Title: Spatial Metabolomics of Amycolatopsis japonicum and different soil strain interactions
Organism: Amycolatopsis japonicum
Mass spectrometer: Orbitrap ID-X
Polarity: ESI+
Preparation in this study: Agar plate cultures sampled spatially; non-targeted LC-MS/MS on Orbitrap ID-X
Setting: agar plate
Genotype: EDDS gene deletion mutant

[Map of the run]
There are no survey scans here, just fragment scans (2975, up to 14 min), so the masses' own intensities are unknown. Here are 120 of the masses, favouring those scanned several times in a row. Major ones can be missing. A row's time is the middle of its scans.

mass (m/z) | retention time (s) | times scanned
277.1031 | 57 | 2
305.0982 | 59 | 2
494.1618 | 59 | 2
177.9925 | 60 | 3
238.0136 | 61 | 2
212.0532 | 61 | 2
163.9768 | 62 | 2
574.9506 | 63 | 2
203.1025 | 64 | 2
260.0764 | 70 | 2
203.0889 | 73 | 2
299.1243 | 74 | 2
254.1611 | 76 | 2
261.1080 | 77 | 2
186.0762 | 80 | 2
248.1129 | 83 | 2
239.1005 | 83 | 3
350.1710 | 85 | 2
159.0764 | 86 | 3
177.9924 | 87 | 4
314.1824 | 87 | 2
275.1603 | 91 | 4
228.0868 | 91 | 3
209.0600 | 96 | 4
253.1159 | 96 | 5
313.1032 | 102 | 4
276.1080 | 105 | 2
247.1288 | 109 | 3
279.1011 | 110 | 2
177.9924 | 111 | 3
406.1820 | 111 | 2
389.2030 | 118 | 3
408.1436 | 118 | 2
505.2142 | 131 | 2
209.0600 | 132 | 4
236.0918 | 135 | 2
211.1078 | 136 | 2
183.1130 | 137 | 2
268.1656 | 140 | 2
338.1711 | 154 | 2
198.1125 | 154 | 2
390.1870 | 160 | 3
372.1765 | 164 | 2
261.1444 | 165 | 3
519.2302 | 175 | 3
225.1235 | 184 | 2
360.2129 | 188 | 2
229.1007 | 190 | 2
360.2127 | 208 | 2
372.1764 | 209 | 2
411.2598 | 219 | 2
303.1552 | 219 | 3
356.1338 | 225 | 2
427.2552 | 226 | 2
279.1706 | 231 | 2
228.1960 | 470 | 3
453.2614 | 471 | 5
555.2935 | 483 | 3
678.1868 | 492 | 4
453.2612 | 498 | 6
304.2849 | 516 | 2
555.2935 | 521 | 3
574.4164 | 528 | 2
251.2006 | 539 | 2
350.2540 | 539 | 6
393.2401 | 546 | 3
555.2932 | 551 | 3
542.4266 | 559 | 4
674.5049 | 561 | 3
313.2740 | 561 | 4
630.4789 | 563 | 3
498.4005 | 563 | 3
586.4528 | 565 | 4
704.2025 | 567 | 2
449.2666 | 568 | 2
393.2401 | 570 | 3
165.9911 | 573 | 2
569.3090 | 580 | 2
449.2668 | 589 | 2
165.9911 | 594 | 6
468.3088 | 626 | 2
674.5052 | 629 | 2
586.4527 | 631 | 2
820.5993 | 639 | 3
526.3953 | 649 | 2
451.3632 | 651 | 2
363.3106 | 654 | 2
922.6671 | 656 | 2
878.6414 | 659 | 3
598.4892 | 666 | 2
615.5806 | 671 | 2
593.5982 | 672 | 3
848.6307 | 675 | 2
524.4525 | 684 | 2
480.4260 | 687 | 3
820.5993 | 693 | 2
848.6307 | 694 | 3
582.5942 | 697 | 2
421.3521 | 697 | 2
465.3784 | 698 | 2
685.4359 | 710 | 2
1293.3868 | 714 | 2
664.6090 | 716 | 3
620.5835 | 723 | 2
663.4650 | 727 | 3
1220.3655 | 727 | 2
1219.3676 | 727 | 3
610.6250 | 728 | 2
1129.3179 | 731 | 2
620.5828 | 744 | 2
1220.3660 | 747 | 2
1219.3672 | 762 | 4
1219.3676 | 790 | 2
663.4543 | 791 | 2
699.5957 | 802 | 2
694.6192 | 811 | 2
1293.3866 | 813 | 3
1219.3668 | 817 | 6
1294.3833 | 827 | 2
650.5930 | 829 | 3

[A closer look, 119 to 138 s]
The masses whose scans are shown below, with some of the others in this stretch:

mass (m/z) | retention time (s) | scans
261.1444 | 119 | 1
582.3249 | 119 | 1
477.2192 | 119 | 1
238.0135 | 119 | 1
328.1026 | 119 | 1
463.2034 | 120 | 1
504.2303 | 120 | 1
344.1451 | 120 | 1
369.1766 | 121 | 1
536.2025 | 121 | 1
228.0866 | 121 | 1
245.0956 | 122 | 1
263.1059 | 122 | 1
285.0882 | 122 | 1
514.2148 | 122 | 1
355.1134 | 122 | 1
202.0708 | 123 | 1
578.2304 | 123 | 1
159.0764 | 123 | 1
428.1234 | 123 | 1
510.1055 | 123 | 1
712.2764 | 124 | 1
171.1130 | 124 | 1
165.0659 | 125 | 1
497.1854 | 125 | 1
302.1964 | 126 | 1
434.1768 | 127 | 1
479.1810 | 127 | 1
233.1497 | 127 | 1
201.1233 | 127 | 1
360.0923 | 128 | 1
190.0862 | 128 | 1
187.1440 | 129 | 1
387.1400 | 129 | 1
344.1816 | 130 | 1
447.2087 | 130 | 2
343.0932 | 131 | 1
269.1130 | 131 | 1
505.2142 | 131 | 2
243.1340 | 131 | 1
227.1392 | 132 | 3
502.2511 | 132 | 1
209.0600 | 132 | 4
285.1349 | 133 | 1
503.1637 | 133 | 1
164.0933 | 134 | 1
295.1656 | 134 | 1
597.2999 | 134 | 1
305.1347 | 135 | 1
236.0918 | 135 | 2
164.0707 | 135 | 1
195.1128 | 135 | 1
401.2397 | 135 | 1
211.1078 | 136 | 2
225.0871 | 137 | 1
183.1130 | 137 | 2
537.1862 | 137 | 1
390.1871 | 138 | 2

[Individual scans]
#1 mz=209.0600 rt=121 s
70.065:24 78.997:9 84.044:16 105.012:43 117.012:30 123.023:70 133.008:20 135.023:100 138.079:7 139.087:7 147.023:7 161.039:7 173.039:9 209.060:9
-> Low-mass fragments fit 84.044 C4H6NO+, 70.065 C4H8N+.

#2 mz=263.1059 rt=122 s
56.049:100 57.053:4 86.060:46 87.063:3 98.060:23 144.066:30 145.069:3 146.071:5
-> Tentatively 2-acetamido-4-(2-acetamidoethylsulfanyl)butanoic acid, CC(=O)NCCSCCC(NC(C)=O)C(=O)O (C10H18N2O4S, [M+H]+). Estimated probability 0.69.
Annotated peaks:
56.049 C3H6N+
86.060 C4H8NO+
98.060 C5H8NO+
144.066 C6H10NO3+
Chance of each structure for C10H18N2O4S [M+H]+:
2-acetamido-4-(2-acetamidoethylsulfanyl)butanoic acid, CC(=O)NCCSCCC(NC(C)=O)C(=O)O (0.69)
none of these (0.31)

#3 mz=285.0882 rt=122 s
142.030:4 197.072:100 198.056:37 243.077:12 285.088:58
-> Comes out with scan 2, and the two masses fit one molecule, C10H18N2O4S, as [M+H]+ there and [M+Na]+ here. Tentatively 2-acetamido-4-(2-acetamidoethylsulfanyl)butanoic acid, CC(=O)NCCSCCC(NC(C)=O)C(=O)O (C10H18N2O4S, [M+Na]+). This ion alone may not settle the call. Estimated probability 0.65.
Annotated peaks:
197.072 C7H14N2NaOS+
198.056 C7H13NNaO2S+
243.077 C8H16N2NaO3S+
285.088 C10H18N2NaO4S+ precursor

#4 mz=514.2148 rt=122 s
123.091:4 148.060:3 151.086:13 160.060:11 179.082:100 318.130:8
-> Low-mass fragments fit 160.060 C6H10NO4+, 151.086 C8H11N2O+. Tentative formulas, best first: C21H32N5O10+, score 0.26.

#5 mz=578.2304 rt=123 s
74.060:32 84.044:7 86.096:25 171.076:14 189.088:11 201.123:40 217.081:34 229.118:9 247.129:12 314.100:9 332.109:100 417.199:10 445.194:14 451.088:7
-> Low-mass fragments fit 171.076 C7H11N2O3+, 86.096 C5H12N+, 84.044 C4H6NO+, 74.060 C3H8NO+. Tentative formulas, best first: C22H36N5O13+, score 0.15.

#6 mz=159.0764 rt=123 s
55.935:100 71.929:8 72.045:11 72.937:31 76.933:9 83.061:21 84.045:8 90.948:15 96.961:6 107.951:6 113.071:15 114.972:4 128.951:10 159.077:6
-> Tentative composition C6H11N2O3+. Much of the strong signal is not assigned to this ion.

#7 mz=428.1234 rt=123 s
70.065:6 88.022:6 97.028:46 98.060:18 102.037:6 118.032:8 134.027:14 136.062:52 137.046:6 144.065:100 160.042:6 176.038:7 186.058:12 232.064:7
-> C16H22N5O7S+; most likely C16H21N5O7S as [M+H]+. No structure assigned. Estimated probability 0.94.
Annotated peaks:
70.065 C4H8N+
88.022 C3H6NS+
97.028 C5H5O2+
98.060 C5H8NO+
102.037 C4H8NS+
118.032 C4H8NOS+
134.027 C4H8NO2S+
136.062 C5H6N5+
137.046 C5H5N4O+
144.065 C6H10NO3+
160.042 C6H10NO2S+
176.038 C6H10NO3S+
186.058 C8H12NO2S+
Chance of each structure for C16H21N5O7S [M+H]+:
CC(=O)NC(CCSCC1OC(n2cnc3c(O)ncnc32)C(O)C1O)C(=O)O (in silico) (0.22)
none of these (0.78)

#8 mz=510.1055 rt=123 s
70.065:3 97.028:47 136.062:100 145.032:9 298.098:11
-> C16H25N5O10PS+; most likely C16H24N5O10PS as [M+H]+. No structure assigned. Estimated probability 0.83.
Annotated peaks:
97.028 C5H5O2+
136.062 C5H6N5+
145.032 C6H9O2S+
Chance of each structure for C16H24N5O10PS [M+H]+:
CSCC1OC(n2cnc3c(=N)n(C4OC(COP(=O)(O)O)C(O)C4O)cnc32)C(O)C1O (in silico) (0.11)
none of these (0.89)

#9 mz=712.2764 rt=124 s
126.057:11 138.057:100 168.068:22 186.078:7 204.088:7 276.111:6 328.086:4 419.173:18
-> C28H46N3O18+; most likely C28H45N3O18 as [M+H]+. No structure assigned. Much of the strong signal is not assigned to this ion.

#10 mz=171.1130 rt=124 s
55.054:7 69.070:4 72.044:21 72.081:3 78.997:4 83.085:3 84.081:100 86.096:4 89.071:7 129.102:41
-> C8H15N2O2+; most likely C8H14N2O2 as [M+H]+. No structure assigned. Estimated probability 0.82.
Annotated peaks:
55.054 C4H7+
72.044 C3H6NO+
84.081 C5H10N+
86.096 C5H12N+
89.071 C3H9N2O+
129.102 C6H13N2O+

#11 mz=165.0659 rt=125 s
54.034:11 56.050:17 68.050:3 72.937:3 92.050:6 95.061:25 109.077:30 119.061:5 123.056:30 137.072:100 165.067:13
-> Composition C8H9N2O2+; not identified further. This ion alone may not settle the call. Estimated probability 0.97.
Annotated peaks:
54.034 C3H4N+
56.050 C3H6N+
92.050 C6H6N+
95.061 C5H7N2+
109.077 C6H9N2+
119.061 C7H7N2+
123.056 C6H7N2O+
165.067 C8H9N2O2+ precursor

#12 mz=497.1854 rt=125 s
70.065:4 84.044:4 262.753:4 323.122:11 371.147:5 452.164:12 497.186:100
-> C19H30N4NaO10+; most likely C19H30N4O10 as [M+Na]+. No structure assigned. This ion alone may not settle the call. Estimated probability 0.83.
Annotated peaks:
70.065 C4H8N+
84.044 C4H6NO+
452.164 C18H27N3NaO9+
497.186 C19H30N4NaO10+ precursor

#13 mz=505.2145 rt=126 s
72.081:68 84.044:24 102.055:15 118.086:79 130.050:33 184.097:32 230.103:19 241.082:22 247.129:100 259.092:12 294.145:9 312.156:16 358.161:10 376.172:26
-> C20H33N4O11+; most likely C20H32N4O11 as [M+H]+. No structure assigned. Estimated probability 1.00.
Annotated peaks:
72.081 C4H10N+
84.044 C4H6NO+
102.055 C4H8NO2+
118.086 C5H12NO2+
130.050 C5H8NO3+
184.097 C9H14NO3+
230.103 C10H16NO5+
241.082 C10H13N2O5+
247.129 C10H19N2O5+
259.092 C10H15N2O6+
294.145 C14H20N3O4+
312.156 C16H24O6+•
358.161 C15H24N3O7+
Chance of each structure for C20H32N4O11 [M+H]+:
CCCC(NC(=O)CCC(NC(=O)CCC(NC(=O)CCC(N)C(=O)O)C(=O)O)C(=O)O)C(=O)O (0.14)
CC(C)C(NC(=O)CCC(NC(=O)CCC(NC(=O)CCC(N)C(=O)O)C(=O)O)C(=O)O)C(=O)O (in silico) (0.05)
none of these (0.81)

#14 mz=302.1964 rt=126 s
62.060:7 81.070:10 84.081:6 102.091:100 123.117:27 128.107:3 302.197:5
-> Tentatively CC1(C)CC(OC(=O)CCC(=O)O)CC(C)(C)N1CCO (C15H27NO5, [M+H]+). Estimated probability 0.65.
Annotated peaks:
62.060 C2H8NO+
81.070 C6H9+
84.081 C5H10N+
102.091 C5H12NO+
123.117 C9H15+
302.197 C15H28NO5+ precursor
Chance of each structure for C15H27NO5 [M+H]+:
CC1(C)CC(OC(=O)CCC(=O)O)CC(C)(C)N1CCO (0.65)
CC1(C)CC(O)CC(C)(C)N1CCOC(=O)CCC(=O)O (0.05)
CCON1C(C)(C)CC(OC(=O)CCC(=O)O)CC1(C)C (0.04)
CC(O)N1C(C)(C)CC(OC(=O)CCC(=O)O)CC1(C)C (0.03)
none of these (0.23)

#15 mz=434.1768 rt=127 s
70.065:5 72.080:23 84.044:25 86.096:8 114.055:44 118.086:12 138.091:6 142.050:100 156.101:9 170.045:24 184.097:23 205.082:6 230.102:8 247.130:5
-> Tentative composition C17H28N3O10+. Estimated probability 0.51.
Annotated peaks:
70.065 C4H8N+
72.080 C4H10N+
84.044 C4H6NO+
86.096 C5H12N+
114.055 C5H8NO2+
118.086 C5H12NO2+
138.091 C8H12NO+
142.050 C6H8NO3+
156.101 C8H14NO2+
170.045 C7H8NO4+
184.097 C9H14NO3+
205.082 C7H13N2O5+
230.102 C10H16NO5+

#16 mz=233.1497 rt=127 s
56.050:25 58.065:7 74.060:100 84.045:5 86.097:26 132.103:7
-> C10H21N2O4+; most likely C10H20N2O4 as [M+H]+. No structure assigned. Estimated probability 0.99.
Annotated peaks:
56.050 C3H6N+
58.065 C3H8N+
74.060 C3H8NO+
84.045 C4H6NO+
86.097 C5H12N+
132.103 C6H14NO2+

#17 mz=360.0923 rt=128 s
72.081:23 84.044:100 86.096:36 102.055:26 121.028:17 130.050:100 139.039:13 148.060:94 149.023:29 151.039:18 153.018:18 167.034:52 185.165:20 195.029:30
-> Tentative formulas, best first: C14H18NO10+, score 0.87. If C14H18NO10+: assigned ions: 195.029 C9H7O5+, 167.034 C8H7O4+, 153.018 C7H5O4+, 151.039 C8H7O3+, 149.023 C8H5O3+, 148.060 C5H10NO4+, 139.039 C7H7O3+, 130.050 C5H8NO3+, 121.028 C7H5O2+, 102.055 C4H8NO2+, 86.096 C5H12N+, 84.044 C4H6NO+, 72.081 C4H10N+.

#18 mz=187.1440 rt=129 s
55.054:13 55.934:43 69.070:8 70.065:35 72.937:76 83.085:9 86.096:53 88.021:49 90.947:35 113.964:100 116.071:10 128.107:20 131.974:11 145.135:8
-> Composition C9H19N2O2+; not identified further. This scan alone may not settle the call. Much of the strong signal is not assigned to this ion.

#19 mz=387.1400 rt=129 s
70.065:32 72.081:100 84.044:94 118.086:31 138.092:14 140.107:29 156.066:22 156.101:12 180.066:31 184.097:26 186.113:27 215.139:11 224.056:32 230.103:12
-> C16H23N2O9+; most likely C16H22N2O9 as [M+H]+. No structure assigned. Estimated probability 0.81. Likely class: Carboxylic acids and derivatives.
Annotated peaks:
70.065 C4H8N+
72.081 C4H10N+
84.044 C4H6NO+
118.086 C5H12NO2+
138.092 C8H12NO+
140.107 C8H14NO+
156.066 C7H10NO3+
156.101 C8H14NO2+
180.066 C9H10NO3+
184.097 C9H14NO3+
186.113 C9H16NO3+
215.139 C10H19N2O3+
230.103 C10H16NO5+

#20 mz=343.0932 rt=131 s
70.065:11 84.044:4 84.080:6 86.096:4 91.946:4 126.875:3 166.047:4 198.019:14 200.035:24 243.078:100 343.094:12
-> Low-mass fragments fit 84.080 C5H10N+, 70.065 C4H8N+.

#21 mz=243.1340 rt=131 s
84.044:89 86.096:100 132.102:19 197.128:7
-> Composition C11H19N2O4+; not identified further. Estimated probability 1.00.
Annotated peaks:
84.044 C4H6NO+
86.096 C5H12N+
132.102 C6H14NO2+
197.128 C10H17N2O2+

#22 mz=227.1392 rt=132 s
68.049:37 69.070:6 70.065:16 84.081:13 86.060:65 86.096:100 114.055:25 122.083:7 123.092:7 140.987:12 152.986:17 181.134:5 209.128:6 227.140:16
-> [M+H]+ of C11H18N2O3; a weak lead is cyclo(L-Leu-L-4-Hyp), CC(C)CC1NC(=O)C2CC(O)CN2C1=O or something close to it. Estimated probability 0.69.
Annotated peaks:
68.049 C4H6N+
69.070 C5H9+
70.065 C4H8N+
84.081 C5H10N+
86.060 C4H8NO+
86.096 C5H12N+
114.055 C5H8NO2+
123.092 C7H11N2+
181.134 C10H17N2O+
209.128 C11H17N2O2+
227.140 C11H19N2O3+ precursor
Chance of each structure for C11H18N2O3 [M+H]+:
cyclo(L-Leu-L-4-Hyp), CC(C)CC1NC(=O)C2CC(O)CN2C1=O (0.41)
CC(C)CC1NC(=O)C2C(O)CCN2C1=O (0.26)
CCC(C)C1NC(=O)C2C(O)CCN2C1=O (0.05)
CCC(C)C1NC(=O)C2CCC(O)N2C1=O (0.04)
CC(C)CC1N=C(O)C2CCC(O)N2C1=O (0.03)
none of these (0.21)

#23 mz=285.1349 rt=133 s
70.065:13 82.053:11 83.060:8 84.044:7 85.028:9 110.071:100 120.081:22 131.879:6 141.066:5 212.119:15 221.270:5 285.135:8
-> Tentative composition C15H17N4O2+. Estimated probability 0.58.
Annotated peaks:
70.065 C4H8N+
83.060 C4H7N2+
84.044 C4H6NO+
85.028 C4H5O2+
110.071 C5H8N3+
120.081 C8H10N+
141.066 C6H9N2O2+
285.135 C15H17N4O2+ precursor
Chance of each structure:
CYCLO(-HIS-PHE), O=C1NC(Cc2cnc[nH]2)C(=O)NC1Cc1ccccc1 as [M+H]+ (0.26)
Phe-his, NC(Cc1ccccc1)C(=O)NC(Cc1cnc[nH]1)C(=O)O as [M+H-H2O]+ (0.24)
none of these (0.50)

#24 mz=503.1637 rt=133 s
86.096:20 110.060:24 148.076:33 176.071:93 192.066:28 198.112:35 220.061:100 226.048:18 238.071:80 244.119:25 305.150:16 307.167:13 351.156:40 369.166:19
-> Tentative composition C17H32N2O13P+. Estimated probability 0.70.
Annotated peaks:
86.096 C5H12N+
110.060 C6H8NO+
148.076 C9H10NO+
176.071 C10H10NO2+
192.066 C10H10NO3+
198.112 C10H16NO3+
220.061 C11H10NO4+
226.048 C6H13NO6P+
238.071 C11H12NO5+
244.119 C11H18NO5+
305.150 C14H26O5P+
307.167 C14H28O5P+
351.156 C15H28O7P+
369.166 C15H30O8P+
Chance of each structure for C17H31N2O13P [M+H]+:
CC(C)CC(NC(=O)CCC(NCC(=O)C(O)C(O)C(O)COP(=O)(O)O)C(=O)O)C(=O)O (in silico) (0.08)
CCC(C)C(NC(=O)CCC(NCC(=O)C(O)C(O)C(O)COP(=O)(O)O)C(=O)O)C(=O)O (in silico) (0.04)
none of these (0.88)

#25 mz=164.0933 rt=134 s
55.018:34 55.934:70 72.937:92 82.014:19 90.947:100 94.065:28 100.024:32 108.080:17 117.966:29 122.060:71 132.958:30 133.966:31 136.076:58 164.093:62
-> Low-mass fragments fit 136.076 C8H10NO+, 122.060 C7H8NO+, 108.080 C7H10N+, 94.065 C6H8N+.

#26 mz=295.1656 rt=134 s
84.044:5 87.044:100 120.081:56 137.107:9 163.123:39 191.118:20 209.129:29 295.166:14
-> Tentative composition C15H23N2O4+. Estimated probability 0.80.
Annotated peaks:
84.044 C4H6NO+
87.044 C4H7O2+
120.081 C8H10N+
137.107 C8H13N2+
163.123 C10H15N2+
191.118 C11H15N2O+
209.129 C11H17N2O2+
295.166 C15H23N2O4+ precursor

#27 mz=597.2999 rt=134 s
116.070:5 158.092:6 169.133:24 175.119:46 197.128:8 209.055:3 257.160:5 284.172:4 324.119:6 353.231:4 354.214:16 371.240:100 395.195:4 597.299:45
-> Low-mass fragments fit 169.133 C9H17N2O+, 158.092 C6H12N3O2+, 116.070 C5H10NO2+.

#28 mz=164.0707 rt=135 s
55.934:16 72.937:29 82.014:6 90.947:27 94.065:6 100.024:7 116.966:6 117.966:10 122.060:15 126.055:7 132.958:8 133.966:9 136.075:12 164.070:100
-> Composition C9H10NO2+; not identified further. This scan alone may not settle the call.

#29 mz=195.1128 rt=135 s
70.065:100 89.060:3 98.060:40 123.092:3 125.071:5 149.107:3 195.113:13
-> [M+H]+ of C10H14N2O2; a weak lead is O=C1C2CCCN2C(=O)C2CCCN12 or something close to it. Estimated probability 0.61. Likely class: Carboxylic acids and derivatives.
Annotated peaks:
70.065 C4H8N+
98.060 C5H8NO+
125.071 C6H9N2O+
195.113 C10H15N2O2+ precursor

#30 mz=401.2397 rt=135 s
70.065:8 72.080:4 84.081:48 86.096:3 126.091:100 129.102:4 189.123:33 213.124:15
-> C18H33N4O6+; most likely C18H32N4O6 as [M+H]+. No structure assigned. Estimated probability 1.00.
Annotated peaks:
70.065 C4H8N+
72.080 C4H10N+
84.081 C5H10N+
126.091 C7H12NO+
189.123 C8H17N2O3+
213.124 C10H17N2O3+
Chance of each structure for C18H32N4O6 [M+H]+:
CC(=O)NCCCCC(NC(=O)C(CCCCNC(C)=O)NC(C)=O)C(=O)O (0.43)
none of these (0.57)

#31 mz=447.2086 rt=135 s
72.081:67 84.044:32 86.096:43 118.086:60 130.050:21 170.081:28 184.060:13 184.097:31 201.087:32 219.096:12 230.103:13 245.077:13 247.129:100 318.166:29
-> C18H31N4O9+; most likely C18H30N4O9 as [M+H]+. No structure assigned. Estimated probability 0.96. Likely class: Carboxylic acids and derivatives.
Annotated peaks:
72.081 C4H10N+
84.044 C4H6NO+
86.096 C5H12N+
118.086 C5H12NO2+
130.050 C5H8NO3+
170.081 C8H12NO3+
184.060 C8H10NO4+
184.097 C9H14NO3+
201.087 C8H13N2O4+
245.077 C9H13N2O6+
247.129 C10H19N2O5+
318.166 C13H24N3O6+

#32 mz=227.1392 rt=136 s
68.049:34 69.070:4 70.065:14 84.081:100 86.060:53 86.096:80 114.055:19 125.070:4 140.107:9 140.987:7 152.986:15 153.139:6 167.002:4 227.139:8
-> C11H19N2O3+; most likely C11H18N2O3 as [M+H]+. No structure assigned. Estimated probability 0.87.
Annotated peaks:
68.049 C4H6N+
69.070 C5H9+
70.065 C4H8N+
84.081 C5H10N+
86.060 C4H8NO+
86.096 C5H12N+
114.055 C5H8NO2+
125.070 C6H9N2O+
140.107 C8H14NO+
153.139 C9H17N2+
227.139 C11H19N2O3+ precursor
Chance of each structure for C11H18N2O3 [M+H]+:
CC(C)CC1NC(=O)C2C(O)CCN2C1=O (0.34)
cyclo(L-Leu-L-4-Hyp), CC(C)CC1NC(=O)C2CC(O)CN2C1=O (0.10)
CC(C)CC1N=C(O)C2CCC(O)N2C1=O (0.04)
CCC(C)C1NC(=O)C2C(O)CCN2C1=O (0.04)
none of these (0.48)

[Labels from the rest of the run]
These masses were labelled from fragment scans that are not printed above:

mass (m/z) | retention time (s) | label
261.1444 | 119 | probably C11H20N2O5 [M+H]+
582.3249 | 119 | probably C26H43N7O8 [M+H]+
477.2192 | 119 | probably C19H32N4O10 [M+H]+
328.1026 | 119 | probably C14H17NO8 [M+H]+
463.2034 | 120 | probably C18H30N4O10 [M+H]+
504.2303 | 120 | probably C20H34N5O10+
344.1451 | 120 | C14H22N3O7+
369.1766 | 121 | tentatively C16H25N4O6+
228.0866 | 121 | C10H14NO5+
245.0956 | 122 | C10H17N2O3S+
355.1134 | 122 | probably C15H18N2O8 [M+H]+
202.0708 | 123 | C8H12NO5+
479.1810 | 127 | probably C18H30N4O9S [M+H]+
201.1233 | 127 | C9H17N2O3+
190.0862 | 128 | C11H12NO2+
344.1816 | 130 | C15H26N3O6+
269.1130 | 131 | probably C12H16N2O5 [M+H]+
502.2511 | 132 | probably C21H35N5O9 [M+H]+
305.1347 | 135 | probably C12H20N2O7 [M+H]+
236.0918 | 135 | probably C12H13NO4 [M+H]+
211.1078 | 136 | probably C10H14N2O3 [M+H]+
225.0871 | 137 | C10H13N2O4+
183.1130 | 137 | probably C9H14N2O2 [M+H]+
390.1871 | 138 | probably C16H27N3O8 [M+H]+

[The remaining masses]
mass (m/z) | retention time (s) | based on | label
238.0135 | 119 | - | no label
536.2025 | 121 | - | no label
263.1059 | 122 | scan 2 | tentatively 2-acetamido-4-(2-acetamidoethylsulfanyl)butanoic acid, C10H18N2O4S [M+H]+
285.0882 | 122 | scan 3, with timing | probably [M+Na]+ of the molecule that gives 263.1059 (C10H18N2O4S)
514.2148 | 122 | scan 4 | no label
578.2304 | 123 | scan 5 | no label
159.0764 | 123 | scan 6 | tentatively C6H11N2O3+ (the spectrum may be mixed)
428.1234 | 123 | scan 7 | probably C16H21N5O7S [M+H]+
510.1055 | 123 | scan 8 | probably C16H24N5O10PS [M+H]+
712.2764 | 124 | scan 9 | probably C28H45N3O18 [M+H]+ (the spectrum may be mixed)
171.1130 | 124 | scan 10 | probably C8H14N2O2 [M+H]+
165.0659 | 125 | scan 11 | probably C8H9N2O2+
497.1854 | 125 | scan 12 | probably C19H30N4O10 [M+Na]+
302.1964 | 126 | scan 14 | tentatively CC1(C)CC(OC(=O)CCC(=O)O)CC(C)(C)N1CCO, C15H27NO5 [M+H]+, usually a lab contaminant
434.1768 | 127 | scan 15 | tentatively C17H28N3O10+
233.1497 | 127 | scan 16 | probably C10H20N2O4 [M+H]+
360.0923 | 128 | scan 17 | no label
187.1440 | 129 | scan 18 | probably C9H19N2O2+ (the spectrum may be mixed)
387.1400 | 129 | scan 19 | probably C16H22N2O9 [M+H]+
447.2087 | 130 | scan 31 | probably C18H30N4O9 [M+H]+
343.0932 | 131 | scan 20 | no label
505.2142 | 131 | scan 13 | probably C20H32N4O11 [M+H]+
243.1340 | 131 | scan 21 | C11H19N2O4+
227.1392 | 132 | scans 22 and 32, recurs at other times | tentatively cyclo(L-Leu-L-4-Hyp) or an isomer, C11H18N2O3 [M+H]+ (perhaps background, or a peak's tail)
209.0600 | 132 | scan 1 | no label
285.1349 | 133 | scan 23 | tentatively C15H17N4O2+
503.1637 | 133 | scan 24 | tentatively C17H32N2O13P+
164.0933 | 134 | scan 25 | no label
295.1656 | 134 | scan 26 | tentatively C15H23N2O4+
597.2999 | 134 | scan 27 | no label
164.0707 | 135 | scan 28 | probably C9H10NO2+
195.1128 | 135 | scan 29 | tentatively O=C1C2CCCN2C(=O)C2CCCN12 or an isomer, C10H14N2O2 [M+H]+
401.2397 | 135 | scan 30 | probably C18H32N4O6 [M+H]+
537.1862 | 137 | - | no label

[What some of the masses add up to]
- At 122 s, 2 masses probably come from one molecule, tentatively 2-acetamido-4-(2-acetamidoethylsulfanyl)butanoic acid (C10H18N2O4S): 263.1059 [M+H]+ and 285.0882 [M+Na]+.